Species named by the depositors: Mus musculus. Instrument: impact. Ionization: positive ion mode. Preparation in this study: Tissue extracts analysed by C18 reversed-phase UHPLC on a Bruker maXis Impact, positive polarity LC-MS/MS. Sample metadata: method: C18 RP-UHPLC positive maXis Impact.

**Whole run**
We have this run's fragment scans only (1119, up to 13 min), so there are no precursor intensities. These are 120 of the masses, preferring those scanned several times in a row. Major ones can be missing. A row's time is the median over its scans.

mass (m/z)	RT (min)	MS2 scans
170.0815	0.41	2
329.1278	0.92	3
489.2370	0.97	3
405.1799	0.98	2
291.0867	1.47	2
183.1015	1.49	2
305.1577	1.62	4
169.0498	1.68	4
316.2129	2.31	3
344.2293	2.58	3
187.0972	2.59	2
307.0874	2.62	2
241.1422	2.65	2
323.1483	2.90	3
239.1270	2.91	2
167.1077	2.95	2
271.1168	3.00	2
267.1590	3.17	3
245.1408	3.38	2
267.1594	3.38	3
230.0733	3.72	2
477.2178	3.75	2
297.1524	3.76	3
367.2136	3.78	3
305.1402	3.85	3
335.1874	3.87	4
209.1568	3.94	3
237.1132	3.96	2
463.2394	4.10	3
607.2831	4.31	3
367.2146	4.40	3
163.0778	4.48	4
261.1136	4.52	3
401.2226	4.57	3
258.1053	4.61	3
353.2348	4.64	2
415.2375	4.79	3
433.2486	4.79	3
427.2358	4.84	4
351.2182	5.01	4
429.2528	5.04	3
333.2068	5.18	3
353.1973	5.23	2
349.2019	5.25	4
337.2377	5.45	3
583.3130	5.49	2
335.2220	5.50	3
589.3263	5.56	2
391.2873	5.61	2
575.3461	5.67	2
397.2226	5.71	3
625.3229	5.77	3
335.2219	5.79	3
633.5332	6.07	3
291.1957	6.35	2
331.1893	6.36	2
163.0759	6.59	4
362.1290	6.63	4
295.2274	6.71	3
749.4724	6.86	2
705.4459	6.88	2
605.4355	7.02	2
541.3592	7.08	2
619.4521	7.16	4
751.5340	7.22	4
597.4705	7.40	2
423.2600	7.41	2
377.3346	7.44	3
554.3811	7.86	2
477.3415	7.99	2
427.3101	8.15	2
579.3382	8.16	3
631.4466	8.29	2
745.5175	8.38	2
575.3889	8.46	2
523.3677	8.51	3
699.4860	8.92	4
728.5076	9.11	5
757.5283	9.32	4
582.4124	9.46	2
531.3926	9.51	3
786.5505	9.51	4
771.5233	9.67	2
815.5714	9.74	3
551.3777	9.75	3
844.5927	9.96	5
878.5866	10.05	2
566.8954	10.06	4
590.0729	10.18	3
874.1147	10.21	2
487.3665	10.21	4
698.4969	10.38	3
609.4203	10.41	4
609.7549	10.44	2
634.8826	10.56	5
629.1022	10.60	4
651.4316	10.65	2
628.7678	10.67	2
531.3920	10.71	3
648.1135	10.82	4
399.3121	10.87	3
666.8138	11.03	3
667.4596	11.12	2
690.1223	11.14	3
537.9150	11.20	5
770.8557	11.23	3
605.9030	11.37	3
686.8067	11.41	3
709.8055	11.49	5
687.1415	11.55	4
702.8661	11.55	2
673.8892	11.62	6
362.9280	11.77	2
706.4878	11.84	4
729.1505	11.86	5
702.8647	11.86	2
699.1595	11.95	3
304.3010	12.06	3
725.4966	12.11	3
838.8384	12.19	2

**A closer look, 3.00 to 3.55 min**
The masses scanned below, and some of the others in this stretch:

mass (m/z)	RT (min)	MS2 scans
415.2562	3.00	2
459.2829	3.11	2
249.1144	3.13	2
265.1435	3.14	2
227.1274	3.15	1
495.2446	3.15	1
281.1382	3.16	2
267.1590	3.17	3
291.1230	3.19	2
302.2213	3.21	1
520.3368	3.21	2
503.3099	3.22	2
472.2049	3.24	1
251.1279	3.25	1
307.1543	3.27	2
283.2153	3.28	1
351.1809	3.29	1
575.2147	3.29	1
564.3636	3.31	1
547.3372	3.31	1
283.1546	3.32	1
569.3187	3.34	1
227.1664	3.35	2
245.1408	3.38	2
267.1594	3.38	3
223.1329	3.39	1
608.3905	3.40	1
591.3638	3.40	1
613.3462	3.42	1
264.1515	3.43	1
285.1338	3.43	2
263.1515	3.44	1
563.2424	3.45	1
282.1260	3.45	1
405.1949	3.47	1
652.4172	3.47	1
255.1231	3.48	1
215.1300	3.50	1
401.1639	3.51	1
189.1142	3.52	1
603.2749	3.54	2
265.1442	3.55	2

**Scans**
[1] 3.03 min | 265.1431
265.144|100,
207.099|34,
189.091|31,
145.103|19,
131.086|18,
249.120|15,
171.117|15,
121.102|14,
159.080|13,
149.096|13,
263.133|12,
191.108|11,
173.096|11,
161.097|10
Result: Composition C15H21O4+; not identified further.

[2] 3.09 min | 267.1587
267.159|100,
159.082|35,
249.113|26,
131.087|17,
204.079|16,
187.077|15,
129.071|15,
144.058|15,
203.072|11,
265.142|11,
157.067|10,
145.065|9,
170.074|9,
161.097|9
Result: Composition C15H23O4+; not identified further. A better scan would help confirm this.

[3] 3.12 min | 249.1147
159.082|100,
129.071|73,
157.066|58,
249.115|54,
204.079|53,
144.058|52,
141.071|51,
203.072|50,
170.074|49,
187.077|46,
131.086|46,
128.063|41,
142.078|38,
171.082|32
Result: Composition C14H17O4+; not identified further.
Fragment ions: 249.115: C14H17O4+ precursor; 204.079: C12H12O3+•; 203.072: C12H11O3+ (C2H6O lost); 187.077: C12H11O2+ (C2H6O2 lost); 171.082: C12H11O+ (C2H6O3 lost); 170.074: C12H10O+•; 159.082: C11H11O+ (C3H6O3 lost); 157.066: C11H9O+ (C3H8O3 lost); 144.058: C10H8O+•; 142.078: C11H10+•; 141.071: C11H9+ (C3H8O4 lost); 131.086: C10H11+ (C4H6O4 lost); 129.071: C10H9+ (C4H8O4 lost); 128.063: C10H8+•

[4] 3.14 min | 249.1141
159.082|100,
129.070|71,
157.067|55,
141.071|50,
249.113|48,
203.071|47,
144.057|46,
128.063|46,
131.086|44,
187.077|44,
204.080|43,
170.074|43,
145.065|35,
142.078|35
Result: Composition C14H17O4+; not identified further.
Fragment ions: 249.113: C14H17O4+ precursor; 204.080: C12H12O3+•; 203.071: C12H11O3+ (C2H6O lost); 187.077: C12H11O2+ (C2H6O2 lost); 170.074: C12H10O+•; 159.082: C11H11O+ (C3H6O3 lost); 157.067: C11H9O+ (C3H8O3 lost); 145.065: C10H9O+ (C4H8O3 lost); 144.057: C10H8O+•; 142.078: C11H10+•; 141.071: C11H9+ (C3H8O4 lost); 131.086: C10H11+ (C4H6O4 lost); 129.070: C10H9+ (C4H8O4 lost); 128.063: C10H8+•

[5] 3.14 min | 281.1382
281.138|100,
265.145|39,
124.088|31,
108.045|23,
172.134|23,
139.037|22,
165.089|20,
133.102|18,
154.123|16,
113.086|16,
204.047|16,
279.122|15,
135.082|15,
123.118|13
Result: Fragments with one fitting formula: 133.102 C10H13+, 123.118 C9H15+.

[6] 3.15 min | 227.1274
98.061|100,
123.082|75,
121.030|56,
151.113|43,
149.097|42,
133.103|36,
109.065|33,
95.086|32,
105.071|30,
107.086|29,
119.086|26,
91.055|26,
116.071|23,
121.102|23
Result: Best ion formula, uncertain: C12H19O4+.
Fragment ions: 151.113: C10H15O+ (C2H4O3 lost); 149.097: C10H13O+ (C2H6O3 lost); 133.103: C10H13+ (C2H6O4 lost); 123.082: C8H11O+ (C4H8O3 lost); 121.102: C9H13+ (C3H6O4 lost); 121.030: C7H5O2+; 119.086: C9H11+ (C3H8O4 lost); 109.065: C7H9O+ (C5H10O3 lost); 107.086: C8H11+ (C4H8O4 lost); 105.071: C8H9+ (C4H10O4 lost); 95.086: C7H11+ (C5H8O4 lost); 91.055: C7H7+ (C5H12O4 lost)

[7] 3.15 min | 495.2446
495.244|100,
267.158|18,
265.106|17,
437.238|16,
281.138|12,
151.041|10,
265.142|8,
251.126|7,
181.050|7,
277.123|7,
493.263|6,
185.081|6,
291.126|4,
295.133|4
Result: No annotation.

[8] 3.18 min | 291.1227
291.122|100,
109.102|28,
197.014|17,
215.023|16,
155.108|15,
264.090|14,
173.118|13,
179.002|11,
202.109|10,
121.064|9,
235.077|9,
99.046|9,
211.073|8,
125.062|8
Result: Best ion formula, uncertain: C16H19O5+.

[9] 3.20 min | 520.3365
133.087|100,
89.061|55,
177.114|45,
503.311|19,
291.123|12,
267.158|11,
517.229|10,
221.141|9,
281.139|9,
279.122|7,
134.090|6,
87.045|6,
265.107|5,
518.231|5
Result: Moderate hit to undecaethylene glycol, OCCOCCOCCOCCOCCOCCOCCOCCOCCOCCOCCO; C22H46O12 as [M+NH4]+. The formula is firmer than the structure. Compound class: Organooxygen compounds.
Fragment ions: 503.311: C22H47O12+ (NH3 lost); 177.114: C8H17O4+; 133.087: C6H13O3+; 89.061: C4H9O2+; 87.045: C4H7O2+

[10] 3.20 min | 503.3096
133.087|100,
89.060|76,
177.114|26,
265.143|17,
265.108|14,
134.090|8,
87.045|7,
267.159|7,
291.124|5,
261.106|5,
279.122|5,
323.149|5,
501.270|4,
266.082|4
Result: Comes out with scan 9, and together they fit one molecule, C22H46O12, as [M+NH4]+ there and [M+H]+ here. Tentative: undecaethylene glycol (C22H46O12, [M+H]+), OCCOCCOCCOCCOCCOCCOCCOCCOCCOCCOCCO, or a close isomer. (Organooxygen compounds).
Fragment ions: 177.114: C8H17O4+; 133.087: C6H13O3+; 89.060: C4H9O2+; 87.045: C4H7O2+

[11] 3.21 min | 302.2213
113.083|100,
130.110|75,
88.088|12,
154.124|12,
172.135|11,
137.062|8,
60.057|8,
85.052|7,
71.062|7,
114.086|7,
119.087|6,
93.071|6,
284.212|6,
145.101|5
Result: Fragments with one fitting formula: 154.124 C9H16NO+, 145.101 C11H13+, 119.087 C9H11+, 93.071 C7H9+, 88.088 C3H10N3+.

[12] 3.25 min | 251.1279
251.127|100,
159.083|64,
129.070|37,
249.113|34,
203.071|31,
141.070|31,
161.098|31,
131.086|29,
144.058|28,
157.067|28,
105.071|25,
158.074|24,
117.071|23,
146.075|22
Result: Precursor loses C6H10O4 to 105.071. Fragments with one fitting formula: 131.086 C10H11+, 117.071 C9H9+, 105.071 C8H9+.

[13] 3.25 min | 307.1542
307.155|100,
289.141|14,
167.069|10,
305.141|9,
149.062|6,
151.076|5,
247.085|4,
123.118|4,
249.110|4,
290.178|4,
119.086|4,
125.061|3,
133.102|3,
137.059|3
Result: Composition C17H23O5+; not identified further.

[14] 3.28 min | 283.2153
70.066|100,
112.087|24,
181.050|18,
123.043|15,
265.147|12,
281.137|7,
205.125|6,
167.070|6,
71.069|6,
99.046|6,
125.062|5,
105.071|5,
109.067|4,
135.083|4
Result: Fragments with one fitting formula: 70.066 C4H8N+. Commonly read as 70.066 (proline immonium), though other structures fit.

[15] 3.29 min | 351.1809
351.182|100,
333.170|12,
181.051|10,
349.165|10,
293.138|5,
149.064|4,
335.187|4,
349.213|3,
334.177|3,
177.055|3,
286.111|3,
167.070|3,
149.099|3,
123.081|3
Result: C19H27O6+; most likely C19H26O6 as [M+H]+. No structure assigned.
Fragment ions: 351.182: C19H27O6+ precursor; 334.177: C19H26O5+•; 333.170: C19H25O5+ (H2O lost); 293.138: C16H21O5+ (C3H6O lost); 181.051: C9H9O4+ (C10H18O2 lost); 177.055: C10H9O3+ (C9H18O3 lost); 167.070: C9H11O3+ (C10H16O3 lost); 123.081: C8H11O+

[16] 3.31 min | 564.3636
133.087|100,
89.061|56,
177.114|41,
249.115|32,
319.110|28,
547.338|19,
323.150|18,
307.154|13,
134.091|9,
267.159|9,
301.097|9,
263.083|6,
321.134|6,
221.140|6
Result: Level 3: C24H50O13 | [M+NH4]+ | dodecaethylene glycol or isomer | OCCOCCOCCOCCOCCOCCOCCOCCOCCOCCOCCOCCO. Compound class: Organic oxygen compounds / Organooxygen compounds.
Fragment ions: 547.338: C24H51O13+ (NH3 lost); 221.140: C10H21O5+; 177.114: C8H17O4+; 133.087: C6H13O3+; 89.061: C4H9O2+

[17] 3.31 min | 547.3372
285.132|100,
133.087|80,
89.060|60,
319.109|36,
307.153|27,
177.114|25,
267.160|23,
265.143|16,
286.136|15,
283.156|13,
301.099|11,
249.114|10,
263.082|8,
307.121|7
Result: Appears at about the same time as scan 16, and together they fit one molecule, C24H50O13, as [M+NH4]+ there and [M+H]+ here. Without that clue: Fragments with one fitting formula: 133.087 C6H13O3+, 89.060 C4H9O2+. Commonly read as 133.087 (polyethylene glycol unit), 89.060 (polyethylene glycol unit), though other structures fit.

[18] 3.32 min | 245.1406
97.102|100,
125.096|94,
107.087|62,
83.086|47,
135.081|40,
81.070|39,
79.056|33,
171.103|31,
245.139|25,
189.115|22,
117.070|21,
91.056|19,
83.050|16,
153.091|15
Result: Composition C12H21O5+; not identified further.
Fragment ions: 245.139: C12H21O5+ precursor; 171.103: C9H15O3+ (C3H6O2 lost); 153.091: C9H13O2+ (C3H8O3 lost); 135.081: C9H11O+; 125.096: C8H13O+ (C4H8O4 lost); 117.070: C9H9+; 107.087: C8H11+ (C4H10O5 lost); 97.102: C7H13+ (C5H8O5 lost); 83.086: C6H11+ (C6H10O5 lost); 83.050: C5H7O+ (C7H14O4 lost); 81.070: C6H9+ (C6H12O5 lost)

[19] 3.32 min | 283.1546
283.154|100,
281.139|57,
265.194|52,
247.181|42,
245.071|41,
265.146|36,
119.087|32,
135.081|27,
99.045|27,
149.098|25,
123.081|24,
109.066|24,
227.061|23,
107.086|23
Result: Composition C15H23O5+; not identified further.

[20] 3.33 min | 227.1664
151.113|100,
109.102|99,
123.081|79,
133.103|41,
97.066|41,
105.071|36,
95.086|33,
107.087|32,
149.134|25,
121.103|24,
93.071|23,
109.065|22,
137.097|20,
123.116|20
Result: C13H23O3+; most likely C13H22O3 as [M+H]+. No structure assigned.
Fragment ions: 151.113: C10H15O+ (C3H8O2 lost); 149.134: C11H17+ (C2H6O3 lost); 137.097: C9H13O+ (C4H10O2 lost); 133.103: C10H13+; 123.116: C9H15+ (C4H8O3 lost); 123.081: C8H11O+ (C5H12O2 lost); 109.102: C8H13+ (C5H10O3 lost); 109.065: C7H9O+ (C6H14O2 lost); 107.087: C8H11+ (C5H12O3 lost); 105.071: C8H9+; 97.066: C6H9O+ (C7H14O2 lost); 95.086: C7H11+ (C6H12O3 lost); 93.071: C7H9+ (C6H14O3 lost)

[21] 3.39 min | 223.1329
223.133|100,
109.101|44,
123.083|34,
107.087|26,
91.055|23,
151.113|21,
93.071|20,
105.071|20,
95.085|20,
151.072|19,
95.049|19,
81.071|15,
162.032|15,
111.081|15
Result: Composition C13H19O3+; not identified further.
Fragment ions: 223.133: C13H19O3+ precursor; 151.113: C10H15O+ (C3H4O2 lost); 111.081: C7H11O+ (C6H8O2 lost); 109.101: C8H13+ (C5H6O3 lost); 107.087: C8H11+ (C5H8O3 lost); 105.071: C8H9+ (C5H10O3 lost); 95.085: C7H11+ (C6H8O3 lost); 95.049: C6H7O+ (C7H12O2 lost); 93.071: C7H9+ (C6H10O3 lost); 91.055: C7H7+ (C6H12O3 lost); 81.071: C6H9+ (C7H10O3 lost)

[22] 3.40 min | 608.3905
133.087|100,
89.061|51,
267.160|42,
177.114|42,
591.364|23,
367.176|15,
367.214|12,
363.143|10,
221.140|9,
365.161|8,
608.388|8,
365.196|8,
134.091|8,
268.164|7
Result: Tentatively HO-PEG13-OH, OCCOCCOCCOCCOCCOCCOCCOCCOCCOCCOCCOCCOCCO (C26H54O14, [M+NH4]+). Likely class: Organooxygen compounds.
Fragment ions: 608.388: C26H58NO14+ precursor; 591.364: C26H55O14+ (NH3 lost); 267.160: C15H23O4+; 221.140: C10H21O5+; 177.114: C8H17O4+; 133.087: C6H13O3+; 89.061: C4H9O2+
Ranked candidates for C26H54O14 [M+NH4]+: HO-PEG13-OH, OCCOCCOCCOCCOCCOCCOCCOCCOCCOCCOCCOCCOCCO (0.60); not listed (0.40)

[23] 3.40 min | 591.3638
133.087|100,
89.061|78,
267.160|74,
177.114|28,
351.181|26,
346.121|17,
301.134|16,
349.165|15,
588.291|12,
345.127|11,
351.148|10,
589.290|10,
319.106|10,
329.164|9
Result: Appears at about the same time as scan 22, and the two masses fit one molecule, C26H54O14, as [M+NH4]+ there and [M+H]+ here. From this scan alone: Fragments with one fitting formula: 133.087 C6H13O3+, 89.061 C4H9O2+. Commonly read as 133.087 (polyethylene glycol unit), 89.061 (polyethylene glycol unit), though other structures fit.

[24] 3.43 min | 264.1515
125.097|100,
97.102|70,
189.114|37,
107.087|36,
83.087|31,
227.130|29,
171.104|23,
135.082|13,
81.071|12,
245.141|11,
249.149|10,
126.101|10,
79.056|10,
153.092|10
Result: Fragments with one fitting formula: 107.087 C8H11+, 97.102 C7H13+, 83.087 C6H11+, 81.071 C6H9+.

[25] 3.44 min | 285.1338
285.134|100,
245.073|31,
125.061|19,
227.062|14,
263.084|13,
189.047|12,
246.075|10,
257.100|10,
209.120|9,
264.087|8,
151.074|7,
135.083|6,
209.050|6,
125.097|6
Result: Fragments with one fitting formula: 125.097 C8H13O+, 125.061 C7H9O2+.

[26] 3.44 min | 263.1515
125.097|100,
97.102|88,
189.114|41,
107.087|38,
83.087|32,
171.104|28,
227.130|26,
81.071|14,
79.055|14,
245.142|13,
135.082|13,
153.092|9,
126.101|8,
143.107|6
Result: Precursor loses H2O to 245.142. Fragments with one fitting formula: 125.097 C8H13O+, 107.087 C8H11+, 97.102 C7H13+, 83.087 C6H11+, 81.071 C6H9+, 79.055 C6H7+.

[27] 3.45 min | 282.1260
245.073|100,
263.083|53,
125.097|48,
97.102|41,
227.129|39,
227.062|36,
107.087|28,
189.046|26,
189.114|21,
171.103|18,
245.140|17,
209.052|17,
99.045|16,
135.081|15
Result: Fragments with one fitting formula: 125.097 C8H13O+, 99.045 C5H7O2+, 97.102 C7H13+.

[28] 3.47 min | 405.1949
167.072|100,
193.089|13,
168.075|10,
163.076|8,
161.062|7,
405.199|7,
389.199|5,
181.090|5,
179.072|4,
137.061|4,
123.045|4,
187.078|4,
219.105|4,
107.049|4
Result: C22H29O7+; most likely C22H28O7 as [M+H]+. No structure assigned.
Fragment ions: 179.072: C10H11O3+; 167.072: C9H11O3+; 163.076: C10H11O2+; 137.061: C8H9O2+; 123.045: C7H7O2+
Ranked candidates for C22H28O7 [M+H]+: COc1cc(CCC(=O)CC(O)CCc2cc(OC)c(O)c(OC)c2)ccc1O (0.15); COc1cc(CCC2CC(O)CC(c3cc(OC)c(O)c(OC)c3)O2)ccc1O (0.04); not listed (0.81)

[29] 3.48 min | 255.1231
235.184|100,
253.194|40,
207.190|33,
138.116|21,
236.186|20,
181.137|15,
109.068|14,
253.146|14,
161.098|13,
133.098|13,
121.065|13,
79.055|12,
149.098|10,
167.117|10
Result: Best ion formula, uncertain: C13H19O5+. This spectrum alone may not be enough to confirm it. Much of the strong signal is not assigned to this ion.

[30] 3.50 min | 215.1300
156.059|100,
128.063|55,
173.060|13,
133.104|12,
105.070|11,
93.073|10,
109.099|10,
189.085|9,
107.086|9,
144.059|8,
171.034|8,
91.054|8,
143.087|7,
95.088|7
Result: Fragments with one fitting formula: 107.086 C8H11+.

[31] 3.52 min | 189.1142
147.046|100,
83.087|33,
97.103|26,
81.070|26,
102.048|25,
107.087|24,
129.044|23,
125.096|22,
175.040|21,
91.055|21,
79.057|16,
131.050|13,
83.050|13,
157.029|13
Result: Fragments with one fitting formula: 83.087 C6H11+, 83.050 C5H7O+, 81.070 C6H9+.

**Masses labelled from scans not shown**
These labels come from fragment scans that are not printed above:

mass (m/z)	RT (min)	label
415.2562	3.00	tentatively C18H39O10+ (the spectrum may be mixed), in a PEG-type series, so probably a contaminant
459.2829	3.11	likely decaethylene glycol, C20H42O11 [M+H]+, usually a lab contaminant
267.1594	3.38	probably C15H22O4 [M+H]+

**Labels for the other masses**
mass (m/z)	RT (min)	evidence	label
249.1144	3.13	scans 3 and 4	C14H17O4+
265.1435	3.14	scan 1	probably C15H21O4+
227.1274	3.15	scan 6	tentatively C12H19O4+
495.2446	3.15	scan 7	unlabelled
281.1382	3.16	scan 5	unlabelled
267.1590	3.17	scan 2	probably C15H23O4+
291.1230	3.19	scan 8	tentatively C16H19O5+
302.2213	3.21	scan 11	unlabelled
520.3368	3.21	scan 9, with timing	probably [M+NH4]+ of the molecule that gives 503.3099 (tentatively undecaethylene glycol or an isomer), usually a lab contaminant
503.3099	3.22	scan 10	tentatively undecaethylene glycol or an isomer, C22H46O12 [M+H]+, usually a lab contaminant
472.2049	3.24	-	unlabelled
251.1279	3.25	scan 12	unlabelled
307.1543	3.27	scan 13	probably C17H23O5+
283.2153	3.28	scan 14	unlabelled
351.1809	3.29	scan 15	probably C19H26O6 [M+H]+
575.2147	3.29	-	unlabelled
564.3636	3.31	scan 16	tentatively dodecaethylene glycol or an isomer, C24H50O13 [M+NH4]+, usually a lab contaminant
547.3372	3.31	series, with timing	probably [M+H]+ of the molecule that gives 564.3636 (tentatively dodecaethylene glycol or an isomer), usually a lab contaminant
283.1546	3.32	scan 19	probably C15H23O5+
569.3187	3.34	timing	probably [M+Na]+ of the molecule that gives 564.3636 (tentatively dodecaethylene glycol or an isomer), usually a lab contaminant
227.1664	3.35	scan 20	probably C13H22O3 [M+H]+
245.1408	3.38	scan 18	C12H21O5+
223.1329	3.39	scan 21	C13H19O3+
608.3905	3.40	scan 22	tentatively HO-PEG13-OH, C26H54O14 [M+NH4]+, usually a lab contaminant
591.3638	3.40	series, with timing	probably [M+H]+ of the molecule that gives 608.3905 (tentatively HO-PEG13-OH), usually a lab contaminant
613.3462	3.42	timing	probably [M+Na]+ of the molecule that gives 608.3905 (tentatively HO-PEG13-OH), usually a lab contaminant
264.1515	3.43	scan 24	unlabelled
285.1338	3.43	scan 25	unlabelled
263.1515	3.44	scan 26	unlabelled
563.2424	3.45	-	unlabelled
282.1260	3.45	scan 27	unlabelled
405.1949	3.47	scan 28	probably C22H28O7 [M+H]+
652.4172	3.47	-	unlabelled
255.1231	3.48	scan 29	tentatively C13H19O5+ (the spectrum may be mixed)
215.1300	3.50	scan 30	unlabelled
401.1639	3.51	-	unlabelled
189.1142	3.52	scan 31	unlabelled
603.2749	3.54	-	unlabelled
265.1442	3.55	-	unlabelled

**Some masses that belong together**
- At 3.22 min, 2 masses probably come from one molecule, tentatively undecaethylene glycol or an isomer (C22H46O12), usually a lab contaminant: 503.3099 [M+H]+ and 520.3368 [M+NH4]+.
- At 3.31 min, 3 masses probably come from one molecule, tentatively dodecaethylene glycol or an isomer (C24H50O13), usually a lab contaminant: 564.3636 [M+NH4]+, 547.3372 [M+H]+ and 569.3187 [M+Na]+.
- At 3.40 min, 3 masses probably come from one molecule, tentatively HO-PEG13-OH (C26H54O14), usually a lab contaminant: 608.3905 [M+NH4]+, 591.3638 [M+H]+ and 613.3462 [M+Na]+.